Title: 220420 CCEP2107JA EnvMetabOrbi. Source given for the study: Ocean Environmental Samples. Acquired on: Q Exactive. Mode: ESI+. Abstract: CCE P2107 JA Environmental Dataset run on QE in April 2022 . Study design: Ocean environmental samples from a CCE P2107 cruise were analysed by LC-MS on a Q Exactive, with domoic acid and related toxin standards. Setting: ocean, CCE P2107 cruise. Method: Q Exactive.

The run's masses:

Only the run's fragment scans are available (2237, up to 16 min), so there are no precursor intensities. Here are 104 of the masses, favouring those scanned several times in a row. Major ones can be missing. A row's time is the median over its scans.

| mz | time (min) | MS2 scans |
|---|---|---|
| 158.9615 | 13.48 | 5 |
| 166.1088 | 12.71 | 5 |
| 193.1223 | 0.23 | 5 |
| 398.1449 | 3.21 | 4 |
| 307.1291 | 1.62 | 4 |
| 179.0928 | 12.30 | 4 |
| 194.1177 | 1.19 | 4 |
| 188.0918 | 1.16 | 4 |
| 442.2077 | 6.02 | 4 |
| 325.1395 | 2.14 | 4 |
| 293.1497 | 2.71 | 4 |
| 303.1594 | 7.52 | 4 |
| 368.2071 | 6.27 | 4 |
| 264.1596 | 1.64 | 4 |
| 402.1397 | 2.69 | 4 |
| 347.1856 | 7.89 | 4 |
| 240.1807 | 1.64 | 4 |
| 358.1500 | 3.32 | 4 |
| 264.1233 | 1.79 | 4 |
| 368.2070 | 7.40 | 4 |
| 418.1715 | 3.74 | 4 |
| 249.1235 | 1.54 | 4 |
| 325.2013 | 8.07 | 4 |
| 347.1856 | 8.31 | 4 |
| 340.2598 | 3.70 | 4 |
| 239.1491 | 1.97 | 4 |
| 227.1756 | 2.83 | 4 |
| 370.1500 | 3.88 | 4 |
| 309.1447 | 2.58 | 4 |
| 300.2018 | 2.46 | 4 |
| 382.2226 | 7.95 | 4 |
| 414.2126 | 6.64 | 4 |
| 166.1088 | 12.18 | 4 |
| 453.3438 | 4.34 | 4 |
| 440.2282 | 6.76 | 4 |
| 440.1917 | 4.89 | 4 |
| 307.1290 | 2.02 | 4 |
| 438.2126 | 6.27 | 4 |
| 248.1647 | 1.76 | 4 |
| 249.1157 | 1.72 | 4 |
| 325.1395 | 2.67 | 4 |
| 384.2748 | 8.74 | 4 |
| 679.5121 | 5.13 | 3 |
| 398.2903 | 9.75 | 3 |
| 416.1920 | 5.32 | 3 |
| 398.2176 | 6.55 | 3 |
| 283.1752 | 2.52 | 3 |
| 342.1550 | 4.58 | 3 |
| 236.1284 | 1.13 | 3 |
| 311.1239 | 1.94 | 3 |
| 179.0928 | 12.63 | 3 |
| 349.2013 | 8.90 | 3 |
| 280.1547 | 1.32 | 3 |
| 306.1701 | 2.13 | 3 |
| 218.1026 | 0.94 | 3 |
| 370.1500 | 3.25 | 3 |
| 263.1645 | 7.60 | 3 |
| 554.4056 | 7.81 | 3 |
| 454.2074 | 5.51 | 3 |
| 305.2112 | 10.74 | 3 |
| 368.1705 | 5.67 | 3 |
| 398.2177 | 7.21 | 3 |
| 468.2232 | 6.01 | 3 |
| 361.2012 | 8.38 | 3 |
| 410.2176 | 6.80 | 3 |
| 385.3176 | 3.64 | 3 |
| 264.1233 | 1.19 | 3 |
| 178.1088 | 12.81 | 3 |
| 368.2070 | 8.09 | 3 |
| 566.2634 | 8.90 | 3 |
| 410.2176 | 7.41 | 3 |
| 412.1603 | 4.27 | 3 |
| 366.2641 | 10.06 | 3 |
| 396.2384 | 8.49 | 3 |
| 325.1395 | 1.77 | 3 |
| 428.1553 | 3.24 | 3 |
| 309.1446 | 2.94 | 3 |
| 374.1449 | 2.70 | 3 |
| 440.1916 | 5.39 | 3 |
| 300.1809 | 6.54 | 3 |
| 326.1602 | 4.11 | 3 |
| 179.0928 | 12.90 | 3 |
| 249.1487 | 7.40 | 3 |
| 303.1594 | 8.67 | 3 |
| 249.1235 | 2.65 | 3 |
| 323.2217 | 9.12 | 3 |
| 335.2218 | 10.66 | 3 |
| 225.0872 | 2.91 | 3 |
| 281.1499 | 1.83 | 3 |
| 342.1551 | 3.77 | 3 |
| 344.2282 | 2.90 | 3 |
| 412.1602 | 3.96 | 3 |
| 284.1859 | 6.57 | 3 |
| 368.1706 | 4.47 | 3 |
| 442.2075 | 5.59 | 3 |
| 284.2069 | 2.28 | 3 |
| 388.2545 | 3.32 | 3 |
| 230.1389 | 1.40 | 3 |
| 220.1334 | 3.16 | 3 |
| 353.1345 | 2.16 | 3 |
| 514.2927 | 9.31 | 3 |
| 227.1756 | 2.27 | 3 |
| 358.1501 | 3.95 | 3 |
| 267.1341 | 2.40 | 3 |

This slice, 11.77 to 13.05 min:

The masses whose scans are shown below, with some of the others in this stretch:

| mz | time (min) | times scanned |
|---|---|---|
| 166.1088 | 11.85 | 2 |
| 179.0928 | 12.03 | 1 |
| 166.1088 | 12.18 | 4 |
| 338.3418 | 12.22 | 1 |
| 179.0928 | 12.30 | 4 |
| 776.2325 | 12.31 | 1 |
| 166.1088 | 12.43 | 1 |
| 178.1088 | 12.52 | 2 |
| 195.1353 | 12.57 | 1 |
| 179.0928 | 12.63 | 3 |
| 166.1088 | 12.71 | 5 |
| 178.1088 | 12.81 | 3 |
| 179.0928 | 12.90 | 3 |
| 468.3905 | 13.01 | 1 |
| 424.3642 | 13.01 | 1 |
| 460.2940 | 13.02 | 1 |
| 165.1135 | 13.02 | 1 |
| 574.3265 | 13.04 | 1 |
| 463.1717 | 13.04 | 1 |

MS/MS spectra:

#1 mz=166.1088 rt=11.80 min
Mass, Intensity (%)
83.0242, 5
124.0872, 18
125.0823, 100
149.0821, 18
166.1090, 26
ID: Composition C7H12N5+; not identified further.
Peak formulas, by exact mass:
  166.1090 C7H12N5+ (precursor)
  149.0821 C7H9N4+
  125.0823 C5H9N4+
  124.0872 C6H10N3+

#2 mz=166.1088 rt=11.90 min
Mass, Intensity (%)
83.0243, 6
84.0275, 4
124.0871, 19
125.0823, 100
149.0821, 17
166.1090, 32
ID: Composition C7H12N5+; not identified further.
Peak formulas, by exact mass:
  166.1090 C7H12N5+ (precursor)
  149.0821 C7H9N4+
  125.0823 C5H9N4+
  124.0871 C6H10N3+

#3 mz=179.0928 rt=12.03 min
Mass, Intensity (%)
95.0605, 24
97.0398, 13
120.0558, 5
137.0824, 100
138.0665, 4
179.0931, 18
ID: Composition C8H11N4O+; not identified further.
Peak formulas, by exact mass:
  179.0931 C8H11N4O+ (precursor)
  138.0665 C6H8N3O+
  137.0824 C6H9N4+
  120.0558 C6H6N3+
  97.0398 C4H5N2O+
  95.0605 C5H7N2+

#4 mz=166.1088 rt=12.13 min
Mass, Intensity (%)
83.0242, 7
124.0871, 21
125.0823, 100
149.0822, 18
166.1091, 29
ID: Composition C7H12N5+; not identified further.
Peak formulas, by exact mass:
  166.1091 C7H12N5+ (precursor)
  149.0822 C7H9N4+
  125.0823 C5H9N4+
  124.0871 C6H10N3+

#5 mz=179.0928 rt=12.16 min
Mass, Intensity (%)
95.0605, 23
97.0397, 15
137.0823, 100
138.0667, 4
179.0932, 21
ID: Composition C8H11N4O+; not identified further.
Peak formulas, by exact mass:
  179.0932 C8H11N4O+ (precursor)
  138.0667 C6H8N3O+
  137.0823 C6H9N4+
  97.0397 C4H5N2O+
  95.0605 C5H7N2+

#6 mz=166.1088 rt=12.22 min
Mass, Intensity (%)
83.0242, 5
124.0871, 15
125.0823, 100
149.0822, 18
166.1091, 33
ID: Composition C7H12N5+; not identified further.
Peak formulas, by exact mass:
  166.1091 C7H12N5+ (precursor)
  149.0822 C7H9N4+
  125.0823 C5H9N4+
  124.0871 C6H10N3+

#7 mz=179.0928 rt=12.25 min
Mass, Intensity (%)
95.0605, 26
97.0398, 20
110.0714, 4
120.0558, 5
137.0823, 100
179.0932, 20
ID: Composition C8H11N4O+; not identified further.
Peak formulas, by exact mass:
  179.0932 C8H11N4O+ (precursor)
  137.0823 C6H9N4+
  120.0558 C6H6N3+
  110.0714 C5H8N3+
  97.0398 C4H5N2O+
  95.0605 C5H7N2+

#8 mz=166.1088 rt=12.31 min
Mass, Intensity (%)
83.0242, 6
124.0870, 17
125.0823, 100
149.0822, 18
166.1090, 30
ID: Composition C7H12N5+; not identified further.
Peak formulas, by exact mass:
  166.1090 C7H12N5+ (precursor)
  149.0822 C7H9N4+
  125.0823 C5H9N4+
  124.0870 C6H10N3+

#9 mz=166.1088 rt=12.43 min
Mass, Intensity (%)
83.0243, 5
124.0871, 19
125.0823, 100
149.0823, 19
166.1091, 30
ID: Composition C7H12N5+; not identified further.
Peak formulas, by exact mass:
  166.1091 C7H12N5+ (precursor)
  149.0823 C7H9N4+
  125.0823 C5H9N4+
  124.0871 C6H10N3+

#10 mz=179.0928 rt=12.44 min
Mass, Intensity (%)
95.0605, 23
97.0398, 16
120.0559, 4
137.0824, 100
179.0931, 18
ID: Composition C8H11N4O+; not identified further.
Peak formulas, by exact mass:
  179.0931 C8H11N4O+ (precursor)
  137.0824 C6H9N4+
  120.0559 C6H6N3+
  97.0398 C4H5N2O+
  95.0605 C5H7N2+

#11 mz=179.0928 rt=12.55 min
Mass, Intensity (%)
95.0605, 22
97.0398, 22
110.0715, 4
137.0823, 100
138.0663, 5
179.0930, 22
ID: Composition C8H11N4O+; not identified further.
Peak formulas, by exact mass:
  179.0930 C8H11N4O+ (precursor)
  138.0663 C6H8N3O+
  137.0823 C6H9N4+
  110.0715 C5H8N3+
  97.0398 C4H5N2O+
  95.0605 C5H7N2+

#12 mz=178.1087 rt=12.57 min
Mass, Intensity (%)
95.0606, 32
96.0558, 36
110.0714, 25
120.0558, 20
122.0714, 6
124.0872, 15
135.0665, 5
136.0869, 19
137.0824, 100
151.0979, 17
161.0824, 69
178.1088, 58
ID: Composition C8H12N5+; not identified further.
Peak formulas, by exact mass:
  178.1088 C8H12N5+ (precursor)
  161.0824 C8H9N4+
  151.0979 C7H11N4+
  137.0824 C6H9N4+
  136.0869 C7H10N3+
  124.0872 C6H10N3+
  122.0714 C6H8N3+
  120.0558 C6H6N3+
  110.0714 C5H8N3+
  96.0558 C4H6N3+
  95.0606 C5H7N2+

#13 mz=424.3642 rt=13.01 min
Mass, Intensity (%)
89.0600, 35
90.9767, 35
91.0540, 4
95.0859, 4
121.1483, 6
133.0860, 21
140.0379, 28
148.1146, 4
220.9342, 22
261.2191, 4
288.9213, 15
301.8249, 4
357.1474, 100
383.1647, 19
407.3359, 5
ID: Composition C22H50NO6+; not identified further. Much of the strong signal is not assigned to this ion.

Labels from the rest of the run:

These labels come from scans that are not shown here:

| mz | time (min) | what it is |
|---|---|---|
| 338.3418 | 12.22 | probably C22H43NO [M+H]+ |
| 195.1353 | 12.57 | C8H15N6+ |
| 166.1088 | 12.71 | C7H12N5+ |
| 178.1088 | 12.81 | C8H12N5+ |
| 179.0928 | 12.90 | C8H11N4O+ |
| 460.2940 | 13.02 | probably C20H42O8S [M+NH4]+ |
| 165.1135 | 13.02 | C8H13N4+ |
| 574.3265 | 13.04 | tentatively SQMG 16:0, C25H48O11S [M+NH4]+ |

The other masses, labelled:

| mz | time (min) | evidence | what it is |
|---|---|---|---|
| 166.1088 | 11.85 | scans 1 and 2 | C7H12N5+ |
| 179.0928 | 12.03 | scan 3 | C8H11N4O+ |
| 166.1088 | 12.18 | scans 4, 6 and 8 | C7H12N5+ |
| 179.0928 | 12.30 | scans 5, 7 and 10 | C8H11N4O+ |
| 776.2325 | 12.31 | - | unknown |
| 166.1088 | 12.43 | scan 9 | C7H12N5+ |
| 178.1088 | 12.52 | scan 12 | C8H12N5+ |
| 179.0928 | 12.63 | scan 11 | C8H11N4O+ |
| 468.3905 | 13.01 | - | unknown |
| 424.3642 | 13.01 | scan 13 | probably C22H50NO6+ (the spectrum may be mixed) |
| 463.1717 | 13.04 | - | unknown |